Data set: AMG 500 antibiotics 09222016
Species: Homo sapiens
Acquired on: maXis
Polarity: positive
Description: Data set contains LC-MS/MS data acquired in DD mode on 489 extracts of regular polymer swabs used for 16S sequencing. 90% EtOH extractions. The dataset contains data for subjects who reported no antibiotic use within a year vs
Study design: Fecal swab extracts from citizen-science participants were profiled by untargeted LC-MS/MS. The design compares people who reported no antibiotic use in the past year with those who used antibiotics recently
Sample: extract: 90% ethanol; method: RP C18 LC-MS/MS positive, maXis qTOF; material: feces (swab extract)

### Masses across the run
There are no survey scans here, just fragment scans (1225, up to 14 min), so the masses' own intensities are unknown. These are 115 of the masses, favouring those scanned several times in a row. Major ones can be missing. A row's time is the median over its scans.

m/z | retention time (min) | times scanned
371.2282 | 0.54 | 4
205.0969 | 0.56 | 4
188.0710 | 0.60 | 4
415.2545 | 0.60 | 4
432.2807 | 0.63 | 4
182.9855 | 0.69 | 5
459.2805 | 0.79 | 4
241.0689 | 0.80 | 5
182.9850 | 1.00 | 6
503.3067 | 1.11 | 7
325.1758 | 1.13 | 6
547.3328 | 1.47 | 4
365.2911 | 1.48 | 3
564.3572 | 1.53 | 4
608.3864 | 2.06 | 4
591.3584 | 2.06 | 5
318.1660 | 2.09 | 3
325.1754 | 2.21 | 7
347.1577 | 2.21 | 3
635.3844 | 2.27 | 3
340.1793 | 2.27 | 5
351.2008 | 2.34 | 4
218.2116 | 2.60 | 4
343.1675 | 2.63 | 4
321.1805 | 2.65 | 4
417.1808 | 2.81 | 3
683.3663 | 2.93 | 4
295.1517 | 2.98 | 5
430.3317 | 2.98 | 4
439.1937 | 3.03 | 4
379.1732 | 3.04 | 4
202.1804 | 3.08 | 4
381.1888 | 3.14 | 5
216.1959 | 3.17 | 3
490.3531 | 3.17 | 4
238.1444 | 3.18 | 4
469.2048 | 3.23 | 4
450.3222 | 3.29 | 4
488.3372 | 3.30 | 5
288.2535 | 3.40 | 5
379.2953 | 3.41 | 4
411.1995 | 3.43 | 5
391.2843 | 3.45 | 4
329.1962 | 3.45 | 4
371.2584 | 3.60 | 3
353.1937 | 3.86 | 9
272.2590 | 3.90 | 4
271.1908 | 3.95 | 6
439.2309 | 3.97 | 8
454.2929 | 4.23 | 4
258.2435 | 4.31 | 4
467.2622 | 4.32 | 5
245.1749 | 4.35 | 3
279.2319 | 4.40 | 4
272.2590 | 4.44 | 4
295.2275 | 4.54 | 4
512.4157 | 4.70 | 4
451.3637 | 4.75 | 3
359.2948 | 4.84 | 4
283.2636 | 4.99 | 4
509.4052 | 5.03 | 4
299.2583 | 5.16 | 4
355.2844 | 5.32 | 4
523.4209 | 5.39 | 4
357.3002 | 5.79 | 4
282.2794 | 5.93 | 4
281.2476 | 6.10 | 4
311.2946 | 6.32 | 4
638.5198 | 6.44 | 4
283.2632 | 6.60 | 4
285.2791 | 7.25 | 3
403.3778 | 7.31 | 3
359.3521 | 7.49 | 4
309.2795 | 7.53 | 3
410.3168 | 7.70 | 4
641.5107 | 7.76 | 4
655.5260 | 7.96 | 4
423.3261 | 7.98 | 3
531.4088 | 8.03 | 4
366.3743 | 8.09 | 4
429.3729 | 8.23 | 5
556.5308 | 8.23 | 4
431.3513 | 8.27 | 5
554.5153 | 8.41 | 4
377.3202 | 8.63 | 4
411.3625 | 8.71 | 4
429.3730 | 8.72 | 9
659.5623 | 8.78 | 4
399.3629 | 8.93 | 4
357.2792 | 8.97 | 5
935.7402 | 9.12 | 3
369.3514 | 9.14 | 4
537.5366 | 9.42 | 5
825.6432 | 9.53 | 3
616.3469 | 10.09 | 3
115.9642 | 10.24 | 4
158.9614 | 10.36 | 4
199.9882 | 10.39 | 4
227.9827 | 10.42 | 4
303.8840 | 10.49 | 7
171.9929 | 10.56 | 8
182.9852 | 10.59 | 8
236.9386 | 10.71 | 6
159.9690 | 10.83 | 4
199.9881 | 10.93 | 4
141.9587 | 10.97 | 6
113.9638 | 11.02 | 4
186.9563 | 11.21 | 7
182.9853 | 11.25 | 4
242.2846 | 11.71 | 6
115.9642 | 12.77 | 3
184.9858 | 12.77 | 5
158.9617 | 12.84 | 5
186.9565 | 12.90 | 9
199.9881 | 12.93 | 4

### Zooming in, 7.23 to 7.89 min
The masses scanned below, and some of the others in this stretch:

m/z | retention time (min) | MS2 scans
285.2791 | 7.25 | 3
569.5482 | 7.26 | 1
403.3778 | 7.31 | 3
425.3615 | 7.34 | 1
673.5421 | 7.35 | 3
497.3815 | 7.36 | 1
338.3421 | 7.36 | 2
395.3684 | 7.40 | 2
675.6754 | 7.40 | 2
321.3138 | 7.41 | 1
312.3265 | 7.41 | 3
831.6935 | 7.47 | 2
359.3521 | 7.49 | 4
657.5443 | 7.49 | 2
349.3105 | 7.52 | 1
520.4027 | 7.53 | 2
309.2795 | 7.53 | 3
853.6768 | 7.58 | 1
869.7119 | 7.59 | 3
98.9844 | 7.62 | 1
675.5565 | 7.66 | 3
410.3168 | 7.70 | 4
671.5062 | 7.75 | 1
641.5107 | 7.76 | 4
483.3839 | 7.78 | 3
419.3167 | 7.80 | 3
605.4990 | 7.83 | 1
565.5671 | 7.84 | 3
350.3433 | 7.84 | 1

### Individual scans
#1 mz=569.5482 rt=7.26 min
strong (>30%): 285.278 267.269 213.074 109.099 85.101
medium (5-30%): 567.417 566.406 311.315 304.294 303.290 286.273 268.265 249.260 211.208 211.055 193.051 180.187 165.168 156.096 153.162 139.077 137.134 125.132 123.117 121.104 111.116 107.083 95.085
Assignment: Tentative composition C36H73O4+. Confidence 0.80.
Assigned peaks:
- 85.101 C6H13+
- 95.085 C7H11+
- 111.116 C8H15+
- 123.117 C9H15+
- 125.132 C9H17+
- 137.134 C10H17+
- 267.269 C18H35O+
- 285.278 C18H37O2+
- 303.290 C18H39O3+

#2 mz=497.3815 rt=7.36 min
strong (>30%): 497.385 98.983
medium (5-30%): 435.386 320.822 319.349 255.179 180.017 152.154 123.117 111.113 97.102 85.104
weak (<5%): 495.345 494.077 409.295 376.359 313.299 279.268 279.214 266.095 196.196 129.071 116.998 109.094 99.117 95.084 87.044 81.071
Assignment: Low-mass fragments fit 129.071 C10H9+, 123.117 C9H15+, 99.117 C7H15+, 97.102 C7H13+, 87.044 C4H7O2+, 81.071 C6H9+.

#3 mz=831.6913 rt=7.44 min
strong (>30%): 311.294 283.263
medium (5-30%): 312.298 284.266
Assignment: Tentative composition C48H95O10+. Another ion of the same compound would help confirm this. Confidence 0.79.
Assigned peaks:
- 283.263 C18H35O2+
- 311.294 C20H39O2+

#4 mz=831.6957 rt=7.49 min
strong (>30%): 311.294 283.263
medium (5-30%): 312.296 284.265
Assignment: Tentative composition C48H95O10+. Another ion of the same compound would help confirm this. Confidence 0.52.
Assigned peaks:
- 283.263 C18H35O2+
- 311.294 C20H39O2+

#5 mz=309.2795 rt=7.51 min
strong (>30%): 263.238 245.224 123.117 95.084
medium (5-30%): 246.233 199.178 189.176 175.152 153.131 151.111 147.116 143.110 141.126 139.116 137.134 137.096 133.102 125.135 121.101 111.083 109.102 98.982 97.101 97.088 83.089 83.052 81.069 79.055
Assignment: Composition C20H37O2+; not identified further. This scan alone may not settle the call. Some main peaks are unassigned, so the spectrum may be mixed.

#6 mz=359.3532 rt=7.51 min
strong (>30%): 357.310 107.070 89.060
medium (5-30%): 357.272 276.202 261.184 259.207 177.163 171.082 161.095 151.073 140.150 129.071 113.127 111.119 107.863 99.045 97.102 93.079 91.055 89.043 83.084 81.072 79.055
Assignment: Tentative composition C22H47O3+. This scan alone may not settle the call.

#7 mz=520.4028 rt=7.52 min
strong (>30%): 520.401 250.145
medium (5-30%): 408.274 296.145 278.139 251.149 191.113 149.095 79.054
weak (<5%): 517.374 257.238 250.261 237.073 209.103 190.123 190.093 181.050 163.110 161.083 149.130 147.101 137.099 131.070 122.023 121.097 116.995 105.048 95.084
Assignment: Tentative composition C31H54NO5+. This scan alone may not settle the call. Confidence 0.73.
Assigned peaks:
- 79.054 C6H7+
- 122.023 C6H4NO2+
- 131.070 C6H11O3+
- 147.101 C7H15O3+
- 181.050 C9H9O4+
- 190.123 C12H16NO+
- 250.145 C14H20NO3+
- 278.139 C15H20NO4+
- 408.274 C23H38NO5+
- 520.401 C31H54NO5+ (precursor)

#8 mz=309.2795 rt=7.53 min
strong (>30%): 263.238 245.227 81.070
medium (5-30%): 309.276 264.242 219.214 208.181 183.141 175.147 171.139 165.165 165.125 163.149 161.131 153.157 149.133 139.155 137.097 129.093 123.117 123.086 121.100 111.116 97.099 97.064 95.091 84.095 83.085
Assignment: Ion C20H37O2+, likely [M+H]+ of C20H36O2; structure open. Confidence 0.80. Likely class: Fatty Acyls.
Assigned peaks:
- 81.070 C6H9+
- 83.085 C6H11+
- 97.064 C6H9O+
- 111.116 C8H15+
- 123.117 C9H15+
- 149.133 C11H17+
- 171.139 C10H19O2+
- 245.227 C18H29+
- 263.238 C18H31O+ loss of C2H6O
- 309.276 C20H37O2+ (precursor)

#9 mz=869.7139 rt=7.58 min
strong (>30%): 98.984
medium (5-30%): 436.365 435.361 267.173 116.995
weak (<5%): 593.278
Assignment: Tentative composition C48H103O8P2+. Another ion of the same compound would help confirm this. Confidence 0.71.
Assigned peaks:
- 98.984 H4O4P+

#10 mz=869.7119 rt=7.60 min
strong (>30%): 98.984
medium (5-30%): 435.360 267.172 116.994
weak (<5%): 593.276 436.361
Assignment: Tentative composition C48H103O8P2+. Another ion of the same compound would help confirm this. Confidence 0.74.
Assigned peaks:
- 98.984 H4O4P+
- 267.172 C12H28O4P+

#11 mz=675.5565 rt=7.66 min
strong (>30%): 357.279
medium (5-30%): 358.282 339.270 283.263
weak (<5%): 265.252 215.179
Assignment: Ion C42H75O6+, likely [M+H]+ of C42H74O6; structure open. Confidence 0.89. Likely class: Steroids and steroid derivatives.
Assigned peaks:
- 215.179 C16H23+
- 265.252 C18H33O+
- 283.263 C18H35O2+
- 339.270 C24H35O+
- 357.279 C24H37O2+
Ranked candidates for C42H74O6 [M+H]+:
- CCCCCCC(O)CCCCCCCCCCC(=O)OC1CCC2(C)C(CCC3C2CC(O)C2(C)C(C(C)CCC(=O)O)CCC32)C1 (in silico), p=0.08
- CCCCCCC(O)CCCCCCCCCCC(=O)OC1CCC2(C)C(C1)CC(O)C1C2CCC2(C)C(C(C)CCC(=O)O)CCC12 (in silico), p=0.06
- none of these, p=0.86

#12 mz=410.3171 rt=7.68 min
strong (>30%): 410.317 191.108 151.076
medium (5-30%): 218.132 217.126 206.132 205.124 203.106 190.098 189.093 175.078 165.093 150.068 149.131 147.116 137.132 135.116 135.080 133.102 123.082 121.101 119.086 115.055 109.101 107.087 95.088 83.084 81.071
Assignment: Low-mass fragments fit 147.116 C11H15+, 137.132 C10H17+, 133.102 C10H13+, 121.101 C9H13+, 119.086 C9H11+, 109.101 C8H13+, 81.071 C6H9+.

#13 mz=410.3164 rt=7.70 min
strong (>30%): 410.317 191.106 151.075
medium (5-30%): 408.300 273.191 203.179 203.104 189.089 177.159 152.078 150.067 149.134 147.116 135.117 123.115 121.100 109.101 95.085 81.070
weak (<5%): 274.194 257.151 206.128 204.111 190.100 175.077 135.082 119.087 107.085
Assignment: Low-mass fragments fit 135.117 C10H15+, 109.101 C8H13+, 95.085 C7H11+, 81.070 C6H9+.

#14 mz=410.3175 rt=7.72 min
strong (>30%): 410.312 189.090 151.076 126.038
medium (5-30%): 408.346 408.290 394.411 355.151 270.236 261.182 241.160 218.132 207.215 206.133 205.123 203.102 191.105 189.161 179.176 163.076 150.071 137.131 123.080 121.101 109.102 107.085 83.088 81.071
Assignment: Low-mass fragments fit 121.101 C9H13+, 109.102 C8H13+, 107.085 C8H11+.

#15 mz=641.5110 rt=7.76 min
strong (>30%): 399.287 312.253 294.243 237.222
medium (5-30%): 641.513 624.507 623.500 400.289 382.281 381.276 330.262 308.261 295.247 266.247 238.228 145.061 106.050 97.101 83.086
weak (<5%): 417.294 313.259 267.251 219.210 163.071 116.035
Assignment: Ion C36H69N2O7+, likely [M+H]+ of C36H68N2O7; structure open. Confidence 0.99. Likely class: Carboxylic acids and derivatives.
Assigned peaks:
- 83.086 C6H11+
- 97.101 C7H13+
- 106.050 C3H8NO3+
- 116.035 C4H6NO3+
- 145.061 C5H9N2O3+
- 163.071 C5H11N2O4+
- 219.210 C16H27+
- 237.222 C16H29O+
- 266.247 C17H32NO+
- 294.243 C18H32NO2+
- 312.253 C18H34NO3+
- 381.276 C21H37N2O4+
- 399.287 C21H39N2O5+
- 417.294 C21H41N2O6+
- 623.500 C36H67N2O6+ loss of H2O
- 624.507 C36H68N2O6+•
- 641.513 C36H69N2O7+ (precursor)
Ranked candidates for C36H68N2O7 [M+H]+:
- Topostin D (D640), CCCCCCCCCCCCCC(CC(=O)NCC(=O)NC(CO)C(=O)O)OC(=O)CCCCCCCCCCCC(C)C, p=0.14
- CC(C)CCCCCCCCCCCC(=O)OC(CCCCCCCCCCC(C)C)CC(=O)NCC(=O)NC(CO)C(=O)O, p=0.14
- NAGlySer 15:0/16:0, CCCCCCCCCCCCCCC(=O)OC(CCCCCCCC)CCCCCCC(=O)NCC(=O)NC(CO)C(=O)O, p=0.04
- none of these, p=0.68

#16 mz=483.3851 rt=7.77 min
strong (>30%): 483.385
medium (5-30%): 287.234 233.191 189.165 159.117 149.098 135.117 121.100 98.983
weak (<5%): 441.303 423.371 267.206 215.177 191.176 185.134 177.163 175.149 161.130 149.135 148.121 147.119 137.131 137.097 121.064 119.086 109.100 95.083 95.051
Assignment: Tentative composition C32H51O3+.

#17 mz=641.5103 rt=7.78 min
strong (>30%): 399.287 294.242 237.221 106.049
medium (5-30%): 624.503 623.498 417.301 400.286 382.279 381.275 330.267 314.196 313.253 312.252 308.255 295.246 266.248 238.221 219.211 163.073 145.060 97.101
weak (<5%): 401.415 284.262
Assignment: Ion C36H69N2O7+, likely [M+H]+ of C36H68N2O7; structure open. Confidence 0.98. Likely class: Carboxylic acids and derivatives.
Assigned peaks:
- 97.101 C7H13+
- 106.049 C3H8NO3+
- 145.060 C5H9N2O3+
- 219.211 C16H27+
- 237.221 C16H29O+
- 266.248 C17H32NO+
- 294.242 C18H32NO2+
- 312.252 C18H34NO3+
- 314.196 C16H28NO5+
- 330.267 C21H34N2O+•
- 381.275 C21H37N2O4+
- 399.287 C21H39N2O5+
- 401.415 C29H53+
- 623.498 C36H67N2O6+ loss of H2O
Ranked candidates for C36H68N2O7 [M+H]+:
- Topostin D (D640), CCCCCCCCCCCCCC(CC(=O)NCC(=O)NC(CO)C(=O)O)OC(=O)CCCCCCCCCCCC(C)C, p=0.14
- CC(C)CCCCCCCCCCCC(=O)OC(CCCCCCCCCCC(C)C)CC(=O)NCC(=O)NC(CO)C(=O)O, p=0.14
- NAGlySer 15:0/16:0, CCCCCCCCCCCCCCC(=O)OC(CCCCCCCC)CCCCCCC(=O)NCC(=O)NC(CO)C(=O)O, p=0.04
- none of these, p=0.68

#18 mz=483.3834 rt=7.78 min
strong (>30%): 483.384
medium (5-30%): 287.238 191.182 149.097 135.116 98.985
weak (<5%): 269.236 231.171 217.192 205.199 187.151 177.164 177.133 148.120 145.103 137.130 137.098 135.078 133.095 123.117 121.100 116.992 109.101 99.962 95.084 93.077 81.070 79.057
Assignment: Tentative composition C32H51O3+.

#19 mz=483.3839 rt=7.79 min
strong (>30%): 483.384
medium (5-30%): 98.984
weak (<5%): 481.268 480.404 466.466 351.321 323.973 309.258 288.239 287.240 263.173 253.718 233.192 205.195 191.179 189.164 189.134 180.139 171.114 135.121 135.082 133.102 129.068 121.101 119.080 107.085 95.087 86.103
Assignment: Tentative composition C32H51O3+. This scan alone may not settle the call.

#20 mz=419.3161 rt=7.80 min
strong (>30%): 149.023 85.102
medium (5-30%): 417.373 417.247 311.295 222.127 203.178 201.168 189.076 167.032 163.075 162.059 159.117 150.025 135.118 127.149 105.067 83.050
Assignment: Ion C26H43O4+, likely [M+H]+ of C26H42O4; structure open. Confidence 0.78. Likely class: Benzene and substituted derivatives. This scan alone may not settle the call.
Assigned peaks:
- 83.050 C5H7O+
- 85.102 C6H13+
- 149.023 C8H5O3+
- 159.117 C12H15+
- 163.075 C10H11O2+
- 203.178 C15H23+
- 311.295 C20H39O2+
Ranked candidates for C26H42O4 [M+H]+:
- Diisononyl phthalate, CC(C)CCCCCCOC(=O)c1ccccc1C(=O)OCCCCCCC(C)C, p=0.19
- Octyl decyl phthalate, CCCCCCCCCCOC(=O)c1ccccc1C(=O)OCCCCCCCC, p=0.04
- bis(3,4,4-trimethylhexyl) benzene-1,2-dicarboxylate, CCC(C)(C)C(C)CCOC(=O)c1ccccc1C(=O)OCCC(C)C(C)(C)CC, p=0.04
- bis(4,5,5-trimethylhexyl) benzene-1,2-dicarboxylate, CC(CCCOC(=O)c1ccccc1C(=O)OCCCC(C)C(C)(C)C)C(C)(C)C, p=0.03
- none of these, p=0.70

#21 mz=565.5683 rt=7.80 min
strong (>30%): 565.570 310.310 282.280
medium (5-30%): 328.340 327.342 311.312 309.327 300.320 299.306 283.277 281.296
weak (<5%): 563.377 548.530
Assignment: Likely N-[2-(hexadecanoylamino)ethyl]octadecanamide, CCCCCCCCCCCCCCCCCC(=O)NCCNC(=O)CCCCCCCCCCCCCCC or a close isomer (C36H72N2O2, [M+H]+). Confidence 0.71.
Assigned peaks:
- 281.296 C18H37N2+
- 282.280 C18H36NO+
- 299.306 C18H39N2O+
- 309.327 C20H41N2+
- 310.310 C20H40NO+
- 565.570 C36H73N2O2+ (precursor)

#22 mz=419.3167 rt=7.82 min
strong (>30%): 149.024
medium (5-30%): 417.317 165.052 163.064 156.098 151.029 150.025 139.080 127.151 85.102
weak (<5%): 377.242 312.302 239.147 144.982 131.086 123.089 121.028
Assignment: [M+H]+ of C26H42O4; a weak lead is Diisononyl phthalate, CC(C)CCCCCCOC(=O)c1ccccc1C(=O)OCCCCCCC(C)C or something close to it. Confidence 0.67.
Assigned peaks:
- 121.028 C7H5O2+
- 131.086 C10H11+
- 149.024 C8H5O3+
Ranked candidates for C26H42O4 [M+H]+:
- Diisononyl phthalate, CC(C)CCCCCCOC(=O)c1ccccc1C(=O)OCCCCCCC(C)C, p=0.41
- Dinonyl phthalate, CCCCCCCCCOC(=O)c1ccccc1C(=O)OCCCCCCCCC, p=0.05
- Bis(3,5,5-trimethylhexyl) phthalate, CC(CCOC(=O)c1ccccc1C(=O)OCCC(C)CC(C)(C)C)CC(C)(C)C, p=0.04
- none of these, p=0.50

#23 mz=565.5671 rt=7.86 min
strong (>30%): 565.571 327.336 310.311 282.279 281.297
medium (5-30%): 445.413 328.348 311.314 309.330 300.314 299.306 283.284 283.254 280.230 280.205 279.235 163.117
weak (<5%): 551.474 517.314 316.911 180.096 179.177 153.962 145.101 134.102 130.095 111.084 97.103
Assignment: Likely N-[2-(hexadecanoylamino)ethyl]octadecanamide, CCCCCCCCCCCCCCCCCC(=O)NCCNC(=O)CCCCCCCCCCCCCCC or a close isomer (C36H72N2O2, [M+H]+). Confidence 0.70.
Assigned peaks:
- 145.101 C11H13+
- 281.297 C18H37N2+
- 282.279 C18H36NO+
- 299.306 C18H39N2O+
- 310.311 C20H40NO+
- 327.336 C20H43N2O+
- 565.571 C36H73N2O2+ (precursor)

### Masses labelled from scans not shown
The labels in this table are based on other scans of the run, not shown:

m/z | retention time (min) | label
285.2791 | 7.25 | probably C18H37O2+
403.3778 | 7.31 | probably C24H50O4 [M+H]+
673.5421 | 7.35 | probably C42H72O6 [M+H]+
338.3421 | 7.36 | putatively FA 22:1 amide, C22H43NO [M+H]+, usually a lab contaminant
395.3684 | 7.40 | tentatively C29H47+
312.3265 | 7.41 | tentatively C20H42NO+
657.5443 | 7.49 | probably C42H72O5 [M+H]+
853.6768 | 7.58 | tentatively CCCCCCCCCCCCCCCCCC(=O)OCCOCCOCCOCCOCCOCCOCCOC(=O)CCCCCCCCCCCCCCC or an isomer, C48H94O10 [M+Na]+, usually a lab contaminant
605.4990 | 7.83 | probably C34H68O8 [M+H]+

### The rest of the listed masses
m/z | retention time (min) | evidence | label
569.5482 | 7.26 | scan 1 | tentatively C36H73O4+
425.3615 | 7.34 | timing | probably [M+Na]+ of the molecule that gives 403.3778 (C24H50O4)
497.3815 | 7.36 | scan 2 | unlabelled
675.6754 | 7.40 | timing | probably [2M+H]+ of the molecule that gives 338.3421 (putatively FA 22:1 amide), usually a lab contaminant
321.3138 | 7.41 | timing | probably [M+H-NH3]+ of the molecule that gives 338.3421 (putatively FA 22:1 amide), usually a lab contaminant
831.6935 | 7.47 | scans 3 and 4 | tentatively C48H95O10+
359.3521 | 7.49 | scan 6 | tentatively C22H47O3+
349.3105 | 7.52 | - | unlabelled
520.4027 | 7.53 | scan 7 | tentatively C31H54NO5+
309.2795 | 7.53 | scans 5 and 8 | probably C20H36O2 [M+H]+
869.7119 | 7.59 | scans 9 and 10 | tentatively C48H103O8P2+
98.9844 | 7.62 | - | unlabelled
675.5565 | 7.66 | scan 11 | probably C42H74O6 [M+H]+
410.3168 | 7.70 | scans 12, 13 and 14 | unlabelled
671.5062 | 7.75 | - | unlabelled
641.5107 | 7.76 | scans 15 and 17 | probably C36H68N2O7 [M+H]+
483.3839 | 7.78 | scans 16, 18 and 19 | tentatively C32H51O3+
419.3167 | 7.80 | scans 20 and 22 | tentatively Diisononyl phthalate or an isomer, C26H42O4 [M+H]+, usually a lab contaminant
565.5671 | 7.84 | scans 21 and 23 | likely N-[2-(hexadecanoylamino)ethyl]octadecanamide or an isomer, C36H72N2O2 [M+H]+, usually a lab contaminant
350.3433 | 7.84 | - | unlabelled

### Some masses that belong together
- At 7.31 min, 2 masses probably come from one molecule, C24H50O4: 403.3778 [M+H]+ and 425.3615 [M+Na]+.
- At 7.36 min, 3 masses probably come from one molecule, putatively FA 22:1 amide (C22H43NO), usually a lab contaminant: 338.3421 [M+H]+, 675.6754 [2M+H]+ and 321.3138 [M+H-NH3]+.